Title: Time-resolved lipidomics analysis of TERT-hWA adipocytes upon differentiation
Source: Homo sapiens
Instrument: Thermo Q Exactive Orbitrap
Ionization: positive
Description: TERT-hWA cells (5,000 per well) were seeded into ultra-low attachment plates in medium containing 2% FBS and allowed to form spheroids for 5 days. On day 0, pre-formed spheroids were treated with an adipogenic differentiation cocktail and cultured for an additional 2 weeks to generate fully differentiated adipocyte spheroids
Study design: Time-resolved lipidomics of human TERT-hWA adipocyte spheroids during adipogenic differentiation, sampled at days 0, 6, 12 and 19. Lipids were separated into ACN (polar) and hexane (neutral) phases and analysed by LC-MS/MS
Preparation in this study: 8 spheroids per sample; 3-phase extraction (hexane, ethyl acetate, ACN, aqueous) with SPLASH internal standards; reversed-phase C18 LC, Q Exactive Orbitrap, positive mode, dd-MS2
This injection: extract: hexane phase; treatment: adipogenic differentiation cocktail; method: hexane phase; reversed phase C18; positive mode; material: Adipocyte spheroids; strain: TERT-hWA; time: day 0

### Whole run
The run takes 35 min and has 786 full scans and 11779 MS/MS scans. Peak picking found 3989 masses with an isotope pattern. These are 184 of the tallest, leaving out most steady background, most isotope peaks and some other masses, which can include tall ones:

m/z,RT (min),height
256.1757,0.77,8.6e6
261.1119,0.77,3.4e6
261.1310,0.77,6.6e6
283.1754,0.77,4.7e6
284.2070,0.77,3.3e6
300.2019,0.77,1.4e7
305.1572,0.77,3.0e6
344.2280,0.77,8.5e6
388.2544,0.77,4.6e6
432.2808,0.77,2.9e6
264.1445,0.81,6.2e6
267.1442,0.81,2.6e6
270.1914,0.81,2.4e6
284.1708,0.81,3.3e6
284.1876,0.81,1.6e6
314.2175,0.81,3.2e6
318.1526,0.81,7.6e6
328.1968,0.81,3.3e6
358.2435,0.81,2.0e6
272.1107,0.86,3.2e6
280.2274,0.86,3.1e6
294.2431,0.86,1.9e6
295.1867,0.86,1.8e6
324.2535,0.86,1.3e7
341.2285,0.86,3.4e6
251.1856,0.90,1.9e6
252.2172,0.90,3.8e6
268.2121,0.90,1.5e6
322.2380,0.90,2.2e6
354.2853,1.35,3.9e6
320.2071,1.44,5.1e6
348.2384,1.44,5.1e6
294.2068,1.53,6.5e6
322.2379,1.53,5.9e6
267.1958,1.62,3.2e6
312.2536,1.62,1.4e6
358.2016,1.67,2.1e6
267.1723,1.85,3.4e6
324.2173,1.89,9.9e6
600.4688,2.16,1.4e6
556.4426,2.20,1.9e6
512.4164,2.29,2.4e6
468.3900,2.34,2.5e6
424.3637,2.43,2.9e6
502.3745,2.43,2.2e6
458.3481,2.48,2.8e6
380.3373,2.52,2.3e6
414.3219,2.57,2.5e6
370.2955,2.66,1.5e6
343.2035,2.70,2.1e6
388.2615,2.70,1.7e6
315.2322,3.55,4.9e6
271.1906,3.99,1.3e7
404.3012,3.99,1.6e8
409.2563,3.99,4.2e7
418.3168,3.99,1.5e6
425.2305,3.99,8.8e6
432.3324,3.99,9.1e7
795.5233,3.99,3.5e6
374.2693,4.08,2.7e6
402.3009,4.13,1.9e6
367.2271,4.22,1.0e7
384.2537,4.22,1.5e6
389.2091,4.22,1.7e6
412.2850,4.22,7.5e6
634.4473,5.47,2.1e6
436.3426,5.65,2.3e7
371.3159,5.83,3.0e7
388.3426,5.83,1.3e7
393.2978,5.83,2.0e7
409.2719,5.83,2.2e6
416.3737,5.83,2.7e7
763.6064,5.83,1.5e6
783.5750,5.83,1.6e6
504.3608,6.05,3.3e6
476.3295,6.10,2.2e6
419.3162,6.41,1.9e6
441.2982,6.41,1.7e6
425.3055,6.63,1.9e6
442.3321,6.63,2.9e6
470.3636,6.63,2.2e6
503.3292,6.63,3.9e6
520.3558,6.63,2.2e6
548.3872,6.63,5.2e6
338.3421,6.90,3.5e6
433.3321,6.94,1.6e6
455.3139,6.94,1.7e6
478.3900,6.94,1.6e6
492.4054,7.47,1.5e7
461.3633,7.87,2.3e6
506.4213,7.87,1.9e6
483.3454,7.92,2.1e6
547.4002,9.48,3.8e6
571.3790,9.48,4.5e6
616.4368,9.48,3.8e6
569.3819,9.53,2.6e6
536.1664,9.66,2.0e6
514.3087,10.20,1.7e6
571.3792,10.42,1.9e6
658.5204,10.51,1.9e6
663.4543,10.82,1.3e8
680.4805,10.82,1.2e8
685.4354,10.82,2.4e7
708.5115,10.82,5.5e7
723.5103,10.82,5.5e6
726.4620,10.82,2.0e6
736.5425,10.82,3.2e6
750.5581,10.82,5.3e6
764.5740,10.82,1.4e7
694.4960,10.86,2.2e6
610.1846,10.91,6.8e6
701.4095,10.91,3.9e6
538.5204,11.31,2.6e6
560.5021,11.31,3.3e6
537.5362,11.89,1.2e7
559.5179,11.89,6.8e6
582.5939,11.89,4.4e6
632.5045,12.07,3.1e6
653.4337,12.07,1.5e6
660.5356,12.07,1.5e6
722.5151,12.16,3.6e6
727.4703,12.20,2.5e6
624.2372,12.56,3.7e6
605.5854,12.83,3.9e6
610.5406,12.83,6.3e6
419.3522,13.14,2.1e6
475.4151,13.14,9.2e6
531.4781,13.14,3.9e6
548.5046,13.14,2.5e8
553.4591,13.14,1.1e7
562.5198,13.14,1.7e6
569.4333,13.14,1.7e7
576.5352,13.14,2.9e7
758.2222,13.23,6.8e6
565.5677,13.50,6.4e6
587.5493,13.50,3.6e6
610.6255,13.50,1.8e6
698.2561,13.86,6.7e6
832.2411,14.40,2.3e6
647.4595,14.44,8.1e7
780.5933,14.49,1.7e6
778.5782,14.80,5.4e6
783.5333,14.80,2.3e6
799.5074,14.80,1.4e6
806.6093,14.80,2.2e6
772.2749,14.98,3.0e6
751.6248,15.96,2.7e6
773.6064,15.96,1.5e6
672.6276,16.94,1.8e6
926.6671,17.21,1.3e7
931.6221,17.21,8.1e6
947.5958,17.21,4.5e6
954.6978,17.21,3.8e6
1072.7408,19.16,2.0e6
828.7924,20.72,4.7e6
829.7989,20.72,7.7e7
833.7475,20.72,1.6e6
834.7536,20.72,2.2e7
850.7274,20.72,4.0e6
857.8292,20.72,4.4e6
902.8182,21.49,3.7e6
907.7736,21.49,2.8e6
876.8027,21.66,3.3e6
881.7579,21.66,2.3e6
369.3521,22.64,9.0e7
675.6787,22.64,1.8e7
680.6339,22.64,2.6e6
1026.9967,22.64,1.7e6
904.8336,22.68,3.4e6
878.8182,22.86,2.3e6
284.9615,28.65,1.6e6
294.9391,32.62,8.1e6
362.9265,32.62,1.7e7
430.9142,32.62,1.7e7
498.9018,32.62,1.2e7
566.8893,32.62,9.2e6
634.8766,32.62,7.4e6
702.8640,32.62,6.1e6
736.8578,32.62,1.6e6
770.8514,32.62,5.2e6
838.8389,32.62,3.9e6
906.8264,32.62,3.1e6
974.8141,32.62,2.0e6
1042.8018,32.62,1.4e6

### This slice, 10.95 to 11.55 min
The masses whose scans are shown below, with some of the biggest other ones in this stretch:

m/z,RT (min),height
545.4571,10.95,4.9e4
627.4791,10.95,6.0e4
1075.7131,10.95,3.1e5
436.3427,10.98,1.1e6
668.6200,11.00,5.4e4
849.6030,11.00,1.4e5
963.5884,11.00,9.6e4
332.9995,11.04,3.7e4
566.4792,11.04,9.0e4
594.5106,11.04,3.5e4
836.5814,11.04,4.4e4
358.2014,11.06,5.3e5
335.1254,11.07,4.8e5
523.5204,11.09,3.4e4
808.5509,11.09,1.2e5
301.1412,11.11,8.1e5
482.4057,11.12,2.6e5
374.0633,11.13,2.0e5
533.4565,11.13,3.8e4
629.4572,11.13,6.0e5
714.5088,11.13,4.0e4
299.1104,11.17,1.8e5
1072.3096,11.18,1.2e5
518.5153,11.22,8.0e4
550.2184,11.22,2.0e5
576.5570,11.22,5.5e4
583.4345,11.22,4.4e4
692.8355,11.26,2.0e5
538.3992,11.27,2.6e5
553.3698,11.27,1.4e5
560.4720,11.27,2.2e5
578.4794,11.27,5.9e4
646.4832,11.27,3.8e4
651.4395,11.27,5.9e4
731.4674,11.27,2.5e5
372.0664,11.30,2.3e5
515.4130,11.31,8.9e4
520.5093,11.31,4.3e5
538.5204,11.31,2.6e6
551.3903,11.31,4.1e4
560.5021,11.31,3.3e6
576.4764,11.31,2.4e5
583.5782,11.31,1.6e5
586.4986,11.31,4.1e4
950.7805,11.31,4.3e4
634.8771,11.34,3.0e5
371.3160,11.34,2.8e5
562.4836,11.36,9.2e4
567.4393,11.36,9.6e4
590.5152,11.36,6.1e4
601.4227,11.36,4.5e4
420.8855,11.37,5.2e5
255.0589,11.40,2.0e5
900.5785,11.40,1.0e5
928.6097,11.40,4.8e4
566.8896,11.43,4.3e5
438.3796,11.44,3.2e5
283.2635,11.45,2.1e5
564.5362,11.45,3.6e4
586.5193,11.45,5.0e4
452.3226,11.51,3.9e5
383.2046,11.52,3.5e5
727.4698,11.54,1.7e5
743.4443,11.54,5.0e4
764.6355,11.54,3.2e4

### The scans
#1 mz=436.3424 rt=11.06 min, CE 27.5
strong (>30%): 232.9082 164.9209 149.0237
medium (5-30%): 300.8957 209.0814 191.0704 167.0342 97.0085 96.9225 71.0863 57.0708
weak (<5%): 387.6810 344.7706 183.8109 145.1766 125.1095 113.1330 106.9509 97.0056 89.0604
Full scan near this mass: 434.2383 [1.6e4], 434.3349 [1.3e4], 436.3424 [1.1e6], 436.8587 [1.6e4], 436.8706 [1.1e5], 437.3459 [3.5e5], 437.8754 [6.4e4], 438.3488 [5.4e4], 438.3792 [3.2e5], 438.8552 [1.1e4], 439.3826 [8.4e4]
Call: Tentatively Diisononyl phthalate, CC(C)CCCCCCOC(=O)c1ccccc1C(=O)OCCCCCCC(C)C or a related isomer (C26H42O4, [M+NH4]+). Class: Benzene and substituted derivatives.
Ranked candidates for C26H42O4 [M+NH4]+: Diisononyl phthalate, CC(C)CCCCCCOC(=O)c1ccccc1C(=O)OCCCCCCC(C)C (27%); 3-O-pentadecyl 1-O-propyl benzene-1,3-dicarboxylate, CCCCCCCCCCCCCCCOC(=O)c1cccc(C(=O)OCCC)c1 (3%); Dinonyl phthalate, CCCCCCCCCOC(=O)c1ccccc1C(=O)OCCCCCCCCC (3%); Octyl decyl phthalate, CCCCCCCCCCOC(=O)c1ccccc1C(=O)OCCCCCCCC (3%); something else (64%)
Annotated peaks: 57.0708: C4H9+; 71.0863: C5H11+; 149.0237: C8H5O3+; 167.0342: C8H7O4+; 191.0704: C11H11O3+; 209.0814: C11H13O4+

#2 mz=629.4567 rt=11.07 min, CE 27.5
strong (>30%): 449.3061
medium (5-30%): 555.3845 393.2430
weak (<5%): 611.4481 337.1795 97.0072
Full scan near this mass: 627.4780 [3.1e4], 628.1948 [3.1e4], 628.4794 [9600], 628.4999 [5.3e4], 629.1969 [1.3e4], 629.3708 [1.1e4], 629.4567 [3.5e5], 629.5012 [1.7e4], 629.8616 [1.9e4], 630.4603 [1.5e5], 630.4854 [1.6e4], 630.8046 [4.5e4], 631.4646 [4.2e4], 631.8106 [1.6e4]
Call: Formula candidates: C34H65N2O6S+ 0.13.

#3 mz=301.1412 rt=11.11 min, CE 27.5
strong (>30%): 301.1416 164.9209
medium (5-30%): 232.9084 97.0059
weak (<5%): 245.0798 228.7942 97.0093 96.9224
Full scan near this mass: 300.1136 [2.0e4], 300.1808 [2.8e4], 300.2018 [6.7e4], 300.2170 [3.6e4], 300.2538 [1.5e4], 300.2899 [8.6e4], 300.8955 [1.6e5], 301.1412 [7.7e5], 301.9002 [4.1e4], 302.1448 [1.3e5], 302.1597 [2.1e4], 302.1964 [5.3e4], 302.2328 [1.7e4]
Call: Composition C16H22NaO4+; not identified further. This ion alone may not settle the call. Much of the strong signal is not assigned to this ion.

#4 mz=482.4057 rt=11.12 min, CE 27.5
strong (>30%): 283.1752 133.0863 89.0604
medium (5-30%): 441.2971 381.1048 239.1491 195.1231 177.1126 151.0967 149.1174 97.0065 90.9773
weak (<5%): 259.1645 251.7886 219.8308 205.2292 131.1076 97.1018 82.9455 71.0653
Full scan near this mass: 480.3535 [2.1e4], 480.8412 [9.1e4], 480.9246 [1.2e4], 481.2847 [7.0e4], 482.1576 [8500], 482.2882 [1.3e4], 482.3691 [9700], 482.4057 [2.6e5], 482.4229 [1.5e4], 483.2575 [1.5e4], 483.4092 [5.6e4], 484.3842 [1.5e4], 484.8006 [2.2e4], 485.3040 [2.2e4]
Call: Ion C25H56NO7+, likely [M+NH4]+ of C25H52O7; structure open. Class: Organooxygen compounds.
Ranked candidates for C25H52O7 [M+NH4]+: CCCCCCCCCCCCCOCCOCCOCCOCCOCCOCCO (27%); CCCCCCCCCCCC(C)OCCOCCOCCOCCOCCOCCO (in silico) (8%); something else (65%)
Annotated peaks: 97.1018: C7H13+; 149.1174: C7H17O3+; 151.0967: C6H15O4+; 195.1231: C8H19O5+; 239.1491: C10H23O6+; 283.1752: C12H27O7+

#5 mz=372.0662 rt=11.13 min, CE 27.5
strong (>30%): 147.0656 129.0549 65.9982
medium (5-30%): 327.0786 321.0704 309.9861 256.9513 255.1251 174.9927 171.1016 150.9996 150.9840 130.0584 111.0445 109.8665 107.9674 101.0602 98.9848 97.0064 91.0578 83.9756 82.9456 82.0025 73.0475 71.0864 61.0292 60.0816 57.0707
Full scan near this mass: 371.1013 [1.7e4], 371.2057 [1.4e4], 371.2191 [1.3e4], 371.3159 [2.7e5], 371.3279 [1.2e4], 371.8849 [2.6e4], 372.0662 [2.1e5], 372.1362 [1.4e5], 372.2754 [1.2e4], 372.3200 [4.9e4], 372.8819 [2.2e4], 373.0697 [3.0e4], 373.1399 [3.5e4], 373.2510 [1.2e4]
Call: By mass alone: 171.1016 C9H15O3+, 147.0656 C6H11O4+, 129.0549 C6H9O3+, 111.0445 C6H7O2+, 101.0602 C5H9O2+. The spectrum may be mixed.

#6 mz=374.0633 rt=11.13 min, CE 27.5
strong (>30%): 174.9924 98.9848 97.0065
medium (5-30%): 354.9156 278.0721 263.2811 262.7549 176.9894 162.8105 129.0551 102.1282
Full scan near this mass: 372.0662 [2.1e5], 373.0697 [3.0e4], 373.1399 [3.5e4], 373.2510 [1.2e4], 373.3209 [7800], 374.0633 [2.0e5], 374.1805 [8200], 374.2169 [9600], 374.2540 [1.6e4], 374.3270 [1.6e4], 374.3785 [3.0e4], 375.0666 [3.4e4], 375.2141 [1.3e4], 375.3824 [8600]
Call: By mass alone: 129.0551 C6H9O3+, 102.1282 C6H16N+.

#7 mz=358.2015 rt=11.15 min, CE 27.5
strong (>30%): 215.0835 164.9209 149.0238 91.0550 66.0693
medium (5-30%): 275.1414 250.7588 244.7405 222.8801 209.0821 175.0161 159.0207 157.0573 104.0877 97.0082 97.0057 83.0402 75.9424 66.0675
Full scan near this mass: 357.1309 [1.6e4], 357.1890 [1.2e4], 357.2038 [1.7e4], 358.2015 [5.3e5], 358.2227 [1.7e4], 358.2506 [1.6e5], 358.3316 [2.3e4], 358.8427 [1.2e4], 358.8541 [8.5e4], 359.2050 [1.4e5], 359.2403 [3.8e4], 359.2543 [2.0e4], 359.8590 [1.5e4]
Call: Tentative composition C21H28NO4+. A better scan would help confirm this. Much of the strong signal is not assigned to this ion.

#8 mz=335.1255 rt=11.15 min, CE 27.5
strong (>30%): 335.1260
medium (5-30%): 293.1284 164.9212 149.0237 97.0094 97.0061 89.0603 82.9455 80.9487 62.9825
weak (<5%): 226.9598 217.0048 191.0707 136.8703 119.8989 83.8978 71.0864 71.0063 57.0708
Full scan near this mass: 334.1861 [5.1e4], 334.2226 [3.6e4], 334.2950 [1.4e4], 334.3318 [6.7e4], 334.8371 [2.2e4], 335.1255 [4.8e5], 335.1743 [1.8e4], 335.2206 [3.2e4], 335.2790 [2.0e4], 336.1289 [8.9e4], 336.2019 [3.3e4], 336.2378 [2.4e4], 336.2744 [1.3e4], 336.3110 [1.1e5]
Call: Composition C19H20NaO4+; not identified further. This ion alone may not settle the call.

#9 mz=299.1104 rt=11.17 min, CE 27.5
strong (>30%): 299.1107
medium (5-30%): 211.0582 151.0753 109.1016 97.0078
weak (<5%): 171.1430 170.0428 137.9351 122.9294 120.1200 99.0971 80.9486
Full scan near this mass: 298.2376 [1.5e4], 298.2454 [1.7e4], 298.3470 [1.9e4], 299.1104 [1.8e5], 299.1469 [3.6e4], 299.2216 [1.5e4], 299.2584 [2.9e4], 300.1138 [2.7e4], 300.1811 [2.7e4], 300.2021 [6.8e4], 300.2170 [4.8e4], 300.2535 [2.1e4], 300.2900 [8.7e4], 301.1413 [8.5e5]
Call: Composition C12H20NaO7+; not identified further. This ion alone may not settle the call.

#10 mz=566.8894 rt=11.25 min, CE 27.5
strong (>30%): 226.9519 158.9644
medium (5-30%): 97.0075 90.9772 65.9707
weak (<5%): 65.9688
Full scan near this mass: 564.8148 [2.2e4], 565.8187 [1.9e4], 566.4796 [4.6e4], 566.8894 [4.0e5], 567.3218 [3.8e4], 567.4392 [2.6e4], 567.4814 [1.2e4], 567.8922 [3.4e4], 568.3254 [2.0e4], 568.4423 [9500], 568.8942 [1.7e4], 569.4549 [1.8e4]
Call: Likely salt cluster ion.

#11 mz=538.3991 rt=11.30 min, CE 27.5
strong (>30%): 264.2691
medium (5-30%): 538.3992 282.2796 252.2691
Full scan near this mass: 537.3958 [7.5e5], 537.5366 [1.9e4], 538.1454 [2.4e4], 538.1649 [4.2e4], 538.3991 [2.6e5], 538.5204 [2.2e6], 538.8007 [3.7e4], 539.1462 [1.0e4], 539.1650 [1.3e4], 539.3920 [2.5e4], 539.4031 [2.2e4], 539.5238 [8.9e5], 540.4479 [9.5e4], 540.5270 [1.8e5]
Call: Formula candidates: C31H53N3NaO3+ 0.09. The spectrum may be mixed.

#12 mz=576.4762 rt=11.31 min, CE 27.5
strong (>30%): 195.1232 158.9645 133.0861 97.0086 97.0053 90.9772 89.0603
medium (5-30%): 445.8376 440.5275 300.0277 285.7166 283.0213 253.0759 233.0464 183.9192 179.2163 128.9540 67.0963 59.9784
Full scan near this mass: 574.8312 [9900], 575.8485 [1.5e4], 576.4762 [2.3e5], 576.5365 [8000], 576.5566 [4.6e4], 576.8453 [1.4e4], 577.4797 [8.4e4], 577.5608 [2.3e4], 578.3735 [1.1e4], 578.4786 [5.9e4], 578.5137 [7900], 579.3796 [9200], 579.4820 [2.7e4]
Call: Composition C34H67KNO3+; not identified further. This ion alone may not settle the call. Much of the strong signal is not assigned to this ion.

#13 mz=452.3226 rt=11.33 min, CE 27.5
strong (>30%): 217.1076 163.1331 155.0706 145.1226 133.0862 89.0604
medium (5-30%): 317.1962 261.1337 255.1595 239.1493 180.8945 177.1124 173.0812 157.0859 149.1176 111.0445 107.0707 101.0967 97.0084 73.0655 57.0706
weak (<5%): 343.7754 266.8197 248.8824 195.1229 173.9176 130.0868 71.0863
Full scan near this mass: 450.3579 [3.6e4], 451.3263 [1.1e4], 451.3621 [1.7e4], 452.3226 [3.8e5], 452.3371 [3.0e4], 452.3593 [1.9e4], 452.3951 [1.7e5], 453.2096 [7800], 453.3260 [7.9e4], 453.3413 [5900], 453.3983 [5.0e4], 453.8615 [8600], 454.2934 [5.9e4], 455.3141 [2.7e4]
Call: Likely Bis[2-(2-butoxyethoxy)ethyl] hexandioate, CCCCOCCOCCOC(=O)CCCCC(=O)OCCOCCOCCCC (C22H42O8, [M+NH4]+).
Ranked candidates for C22H42O8 [M+NH4]+: Bis[2-(2-butoxyethoxy)ethyl] hexandioate, CCCCOCCOCCOC(=O)CCCCC(=O)OCCOCCOCCCC (72%); something else (28%)
Annotated peaks: 57.0706: C4H9+ (piece *CCCC); 73.0655: C4H9O+ (piece *OCCCC); 89.0604: C4H9O2+; 101.0967: C6H13O+ (piece *CCOCCCC); 107.0707: C4H11O3+; 111.0445: C6H7O2+; 133.0862: C6H13O3+; 145.1226: C8H17O2+ (piece *CCOCCOCCCC); 149.1176: C7H17O3+; 155.0706: C8H11O3+; 157.0859: C8H13O3+; 163.1331: C8H19O3+ (piece *OCCOCCOCCCC); 173.0812: C8H13O4+; 177.1124: C8H17O4+; 195.1229: C8H19O5+; 217.1076: C10H17O5+; 239.1493: C10H23O6+

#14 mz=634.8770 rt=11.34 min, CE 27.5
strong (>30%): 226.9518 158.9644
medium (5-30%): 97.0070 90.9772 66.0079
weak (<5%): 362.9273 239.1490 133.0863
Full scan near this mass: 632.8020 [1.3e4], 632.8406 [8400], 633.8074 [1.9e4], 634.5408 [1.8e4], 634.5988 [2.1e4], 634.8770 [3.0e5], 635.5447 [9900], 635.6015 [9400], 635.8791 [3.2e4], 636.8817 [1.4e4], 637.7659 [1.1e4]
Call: Likely salt cluster ion.

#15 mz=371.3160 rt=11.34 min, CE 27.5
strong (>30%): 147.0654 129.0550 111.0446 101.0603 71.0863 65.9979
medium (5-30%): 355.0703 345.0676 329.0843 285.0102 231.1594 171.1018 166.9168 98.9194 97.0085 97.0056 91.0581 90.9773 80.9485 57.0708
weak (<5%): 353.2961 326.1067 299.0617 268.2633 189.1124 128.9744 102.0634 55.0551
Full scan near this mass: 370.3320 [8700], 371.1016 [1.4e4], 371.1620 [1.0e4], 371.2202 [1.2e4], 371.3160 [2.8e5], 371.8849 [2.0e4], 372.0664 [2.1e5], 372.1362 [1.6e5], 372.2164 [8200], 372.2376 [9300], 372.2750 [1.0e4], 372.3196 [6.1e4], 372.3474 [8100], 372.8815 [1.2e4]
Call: [M+H]+ of C22H42O4; best candidate, uncertain: Di(2-ethylhexyl) adipate, CCCCC(CC)COC(=O)CCCCC(=O)OCC(CC)CCCC. Class: Fatty Acyls.
Ranked candidates for C22H42O4 [M+H]+: Di(2-ethylhexyl) adipate, CCCCC(CC)COC(=O)CCCCC(=O)OCC(CC)CCCC (66%); Dioctyl adipate, CCCCCCCCOC(=O)CCCCC(=O)OCCCCCCCC (8%); something else (26%)
Annotated peaks: 55.0551: C4H7+; 57.0708: C4H9+; 71.0863: C5H11+; 101.0603: C5H9O2+; 111.0446: C6H7O2+; 129.0550: C6H9O3+; 147.0654: C6H11O4+; 171.1018: C9H15O3+; 189.1124: C9H17O4+; 231.1594: C12H23O4+

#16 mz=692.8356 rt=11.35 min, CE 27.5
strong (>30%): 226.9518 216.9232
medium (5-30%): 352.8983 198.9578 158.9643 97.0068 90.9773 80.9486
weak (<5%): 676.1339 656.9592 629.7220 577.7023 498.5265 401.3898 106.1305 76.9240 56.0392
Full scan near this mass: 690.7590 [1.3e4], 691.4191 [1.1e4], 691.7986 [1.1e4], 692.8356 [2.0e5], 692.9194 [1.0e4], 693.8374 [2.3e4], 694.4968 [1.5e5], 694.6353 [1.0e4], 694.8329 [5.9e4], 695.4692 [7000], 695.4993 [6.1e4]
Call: Likely inorganic or metal-containing ion.

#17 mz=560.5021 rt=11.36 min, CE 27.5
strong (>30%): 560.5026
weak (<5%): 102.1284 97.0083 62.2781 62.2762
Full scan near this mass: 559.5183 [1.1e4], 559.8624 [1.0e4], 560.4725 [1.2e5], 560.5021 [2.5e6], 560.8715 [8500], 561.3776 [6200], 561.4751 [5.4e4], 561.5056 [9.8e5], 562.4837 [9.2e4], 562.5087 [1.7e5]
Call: Comes out with scan 12, and together they fit one molecule, C34H67NO3, as [M+K]+ there and [M+Na]+ here. The ion is then C34H67NNaO3+.

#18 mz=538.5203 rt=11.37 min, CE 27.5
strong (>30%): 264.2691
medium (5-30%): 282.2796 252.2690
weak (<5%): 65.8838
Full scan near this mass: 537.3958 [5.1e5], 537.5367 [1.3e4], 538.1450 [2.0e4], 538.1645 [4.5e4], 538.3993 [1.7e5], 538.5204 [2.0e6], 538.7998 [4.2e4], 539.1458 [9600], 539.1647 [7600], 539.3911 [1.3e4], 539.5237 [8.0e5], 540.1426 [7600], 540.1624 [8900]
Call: Appears at about the same time as scan 12, and together they fit one molecule, C34H67NO3, as [M+K]+ there and [M+H]+ here. Fragments are those of a ceramide. Mass fits Cer 18:1;O2/16:0, C34H67NO3, as [M+H]+.
Annotated peaks: 252.2690: C17H34N+; 264.2691: C18H34N+; 282.2796: C18H36NO+

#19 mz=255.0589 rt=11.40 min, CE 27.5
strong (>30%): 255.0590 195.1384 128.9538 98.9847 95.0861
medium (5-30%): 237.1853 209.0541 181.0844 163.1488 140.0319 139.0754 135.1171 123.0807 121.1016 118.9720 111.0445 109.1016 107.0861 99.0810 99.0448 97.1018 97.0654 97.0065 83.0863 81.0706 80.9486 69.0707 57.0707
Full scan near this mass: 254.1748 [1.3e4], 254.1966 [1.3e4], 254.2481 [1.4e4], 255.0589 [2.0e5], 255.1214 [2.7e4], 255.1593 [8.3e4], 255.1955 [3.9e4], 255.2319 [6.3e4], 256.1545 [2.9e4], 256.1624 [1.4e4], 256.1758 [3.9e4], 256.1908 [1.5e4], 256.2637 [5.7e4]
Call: No confident match or formula. The spectrum may be mixed.

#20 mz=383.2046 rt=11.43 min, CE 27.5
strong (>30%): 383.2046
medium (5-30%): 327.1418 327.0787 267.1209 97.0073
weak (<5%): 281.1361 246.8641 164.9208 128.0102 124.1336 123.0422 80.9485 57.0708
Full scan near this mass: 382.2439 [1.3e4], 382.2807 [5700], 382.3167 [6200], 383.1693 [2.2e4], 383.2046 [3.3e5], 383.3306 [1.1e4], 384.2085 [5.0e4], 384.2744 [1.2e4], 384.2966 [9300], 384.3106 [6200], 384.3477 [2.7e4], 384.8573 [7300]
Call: [M+Na]+ of C18H32O7; best candidate, uncertain: Tributyl citrate, CCCCOC(=O)CC(O)(CC(=O)OCCCC)C(=O)OCCCC. Class: Carboxylic acids and derivatives.
Ranked candidates for C18H32O7 [M+Na]+: Tributyl citrate, CCCCOC(=O)CC(O)(CC(=O)OCCCC)C(=O)OCCCC (56%); tris(2-methylpropyl) 2-hydroxypropane-1,2,3-tricarboxylate, CC(C)COC(=O)CC(O)(CC(=O)OCC(C)C)C(=O)OCC(C)C (7%); something else (37%)
Annotated peaks: 57.0708: C4H9+; 123.0422: C5H8NaO2+; 128.0102: C5H4O4+•; 267.1209: C12H20NaO5+; 281.1361: C13H22NaO5+; 327.1418: C14H24NaO7+; 383.2046: C18H32NaO7+ precursor

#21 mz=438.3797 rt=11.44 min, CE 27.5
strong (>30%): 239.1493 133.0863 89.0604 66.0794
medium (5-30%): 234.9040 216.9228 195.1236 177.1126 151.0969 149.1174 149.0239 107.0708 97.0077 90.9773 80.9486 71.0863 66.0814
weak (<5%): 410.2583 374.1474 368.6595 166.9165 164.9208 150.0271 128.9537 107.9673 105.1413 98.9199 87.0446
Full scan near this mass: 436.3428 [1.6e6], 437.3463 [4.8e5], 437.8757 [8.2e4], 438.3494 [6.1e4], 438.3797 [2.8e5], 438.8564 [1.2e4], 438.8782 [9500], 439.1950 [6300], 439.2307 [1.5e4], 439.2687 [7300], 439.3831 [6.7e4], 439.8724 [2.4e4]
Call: Ion C23H52NO6+, likely [M+NH4]+ of C23H48O6; structure open. Class: Organooxygen compounds.
Ranked candidates for C23H48O6 [M+NH4]+: 2-[2-[2-[2-(2-tridecoxyethoxy)ethoxy]ethoxy]ethoxy]ethanol, CCCCCCCCCCCCCOCCOCCOCCOCCOCCO (13%); CCCCCCCCCCCC(C)OCCOCCOCCOCCOCCO (in silico) (8%); CCCCCCCC(CCCCC)OCCOCCOCCOCCOCCO (3%); something else (76%)
Annotated peaks: 71.0863: C5H11+; 87.0446: C4H7O2+; 107.0708: C4H11O3+; 149.1174: C7H17O3+; 151.0969: C6H15O4+; 195.1236: C8H19O5+; 239.1493: C10H23O6+

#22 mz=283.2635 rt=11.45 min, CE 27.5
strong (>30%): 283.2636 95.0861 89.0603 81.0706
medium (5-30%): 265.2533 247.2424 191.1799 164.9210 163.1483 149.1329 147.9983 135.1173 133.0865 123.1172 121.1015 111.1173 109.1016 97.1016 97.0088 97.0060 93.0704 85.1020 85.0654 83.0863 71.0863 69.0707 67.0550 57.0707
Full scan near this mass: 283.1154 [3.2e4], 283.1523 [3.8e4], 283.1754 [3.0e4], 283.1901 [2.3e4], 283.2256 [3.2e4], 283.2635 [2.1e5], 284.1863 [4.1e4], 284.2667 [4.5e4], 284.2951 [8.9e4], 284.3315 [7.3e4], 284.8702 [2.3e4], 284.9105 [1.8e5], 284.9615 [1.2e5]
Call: Ion C18H35O2+, likely [M+H]+ of C18H34O2; structure open.
Annotated peaks: 57.0707: C4H9+; 67.0550: C5H7+; 69.0707: C5H9+; 71.0863: C5H11+; 81.0706: C6H9+; 83.0863: C6H11+; 85.0654: C5H9O+; 85.1020: C6H13+; 93.0704: C7H9+; 95.0861: C7H11+; 97.1016: C7H13+; 109.1016: C8H13+; 111.1173: C8H15+; 121.1015: C9H13+; 123.1172: C9H15+; 135.1173: C10H15+; 149.1329: C11H17+; 247.2424: C18H31+; 265.2533: C18H33O+; 283.2636: C18H35O2+ precursor

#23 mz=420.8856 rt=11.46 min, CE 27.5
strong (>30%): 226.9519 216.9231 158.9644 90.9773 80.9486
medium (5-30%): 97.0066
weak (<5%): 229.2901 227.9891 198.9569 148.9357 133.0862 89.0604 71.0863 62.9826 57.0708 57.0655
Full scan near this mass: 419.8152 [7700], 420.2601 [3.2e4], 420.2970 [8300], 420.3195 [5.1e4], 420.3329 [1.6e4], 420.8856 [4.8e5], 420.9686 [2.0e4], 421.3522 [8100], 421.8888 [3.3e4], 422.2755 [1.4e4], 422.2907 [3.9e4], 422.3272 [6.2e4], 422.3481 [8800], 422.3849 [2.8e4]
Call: Likely inorganic or metal-containing ion.

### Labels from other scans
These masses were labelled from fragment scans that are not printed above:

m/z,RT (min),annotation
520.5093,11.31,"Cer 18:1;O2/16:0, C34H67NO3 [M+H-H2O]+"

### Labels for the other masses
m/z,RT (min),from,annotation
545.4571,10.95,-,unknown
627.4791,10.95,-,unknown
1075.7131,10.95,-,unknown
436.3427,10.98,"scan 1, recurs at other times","tentatively Diisononyl phthalate or an isomer, C26H42O4 [M+NH4]+, usually a lab contaminant (perhaps background, or a peak's tail)"
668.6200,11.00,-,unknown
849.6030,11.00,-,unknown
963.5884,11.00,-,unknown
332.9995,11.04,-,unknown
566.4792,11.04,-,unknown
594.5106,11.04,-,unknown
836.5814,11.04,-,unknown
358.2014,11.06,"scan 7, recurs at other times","tentatively C21H28NO4+ (the spectrum may be mixed) (perhaps background, or a peak's tail)"
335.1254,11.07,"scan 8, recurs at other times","probably C19H20NaO4+ (perhaps background, or a peak's tail)"
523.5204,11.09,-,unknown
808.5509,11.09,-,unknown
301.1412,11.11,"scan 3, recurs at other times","probably C16H22NaO4+ (the spectrum may be mixed) (perhaps background, or a peak's tail)"
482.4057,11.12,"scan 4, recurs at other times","probably C25H52O7 [M+NH4]+ (perhaps background, or a peak's tail)"
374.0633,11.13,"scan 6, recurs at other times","unknown (perhaps background, or a peak's tail)"
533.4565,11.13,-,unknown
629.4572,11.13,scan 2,unknown
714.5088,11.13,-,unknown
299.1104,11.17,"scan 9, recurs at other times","probably C12H20NaO7+ (perhaps background, or a peak's tail)"
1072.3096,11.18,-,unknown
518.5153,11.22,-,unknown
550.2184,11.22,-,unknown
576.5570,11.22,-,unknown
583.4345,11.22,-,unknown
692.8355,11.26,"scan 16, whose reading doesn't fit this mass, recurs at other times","unknown (perhaps background, or a peak's tail)"
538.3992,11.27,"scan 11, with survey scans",probably an isotope peak of 537.3958
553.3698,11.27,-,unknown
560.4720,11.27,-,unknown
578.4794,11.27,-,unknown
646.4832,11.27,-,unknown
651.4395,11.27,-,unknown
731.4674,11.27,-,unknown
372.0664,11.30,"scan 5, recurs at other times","unknown (perhaps background, or a peak's tail)"
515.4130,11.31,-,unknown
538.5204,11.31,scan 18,"Cer 18:1;O2/16:0, C34H67NO3 [M+H]+"
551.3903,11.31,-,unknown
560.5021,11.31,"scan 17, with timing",probably [M+Na]+ of the molecule that gives 538.5204 (Cer 18:1;O2/16:0)
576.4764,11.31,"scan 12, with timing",probably [M+K]+ of the molecule that gives 538.5204 (Cer 18:1;O2/16:0)
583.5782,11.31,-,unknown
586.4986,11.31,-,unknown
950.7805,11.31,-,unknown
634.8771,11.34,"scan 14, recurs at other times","probably a salt cluster ion (perhaps background, or a peak's tail)"
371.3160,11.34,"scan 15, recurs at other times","tentatively Di(2-ethylhexyl) adipate, C22H42O4 [M+H]+, usually a lab contaminant (perhaps background, or a peak's tail)"
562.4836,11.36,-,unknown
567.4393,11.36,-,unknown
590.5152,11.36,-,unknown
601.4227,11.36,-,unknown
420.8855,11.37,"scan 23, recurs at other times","probably an inorganic or metal-containing ion (perhaps background, or a peak's tail)"
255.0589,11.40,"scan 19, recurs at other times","unknown (perhaps background, or a peak's tail)"
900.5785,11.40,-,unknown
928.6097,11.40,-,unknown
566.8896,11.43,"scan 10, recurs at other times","probably a salt cluster ion (perhaps background, or a peak's tail)"
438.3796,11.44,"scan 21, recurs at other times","probably C23H48O6 [M+NH4]+ (perhaps background, or a peak's tail)"
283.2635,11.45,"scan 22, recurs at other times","probably C18H34O2 [M+H]+ (perhaps background, or a peak's tail)"
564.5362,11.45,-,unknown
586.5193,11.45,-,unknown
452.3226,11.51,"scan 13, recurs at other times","likely Bis[2-(2-butoxyethoxy)ethyl] hexandioate, C22H42O8 [M+NH4]+, usually a lab contaminant (perhaps background, or a peak's tail)"
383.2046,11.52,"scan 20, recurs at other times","tentatively Tributyl citrate, C18H32O7 [M+Na]+, usually a lab contaminant (perhaps background, or a peak's tail)"
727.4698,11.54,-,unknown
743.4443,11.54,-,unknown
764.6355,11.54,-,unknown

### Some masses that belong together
- At 11.31 min, 3 masses probably come from one molecule, Cer 18:1;O2/16:0 (C34H67NO3): 538.5204 [M+H]+, 560.5021 [M+Na]+ and 576.4764 [M+K]+.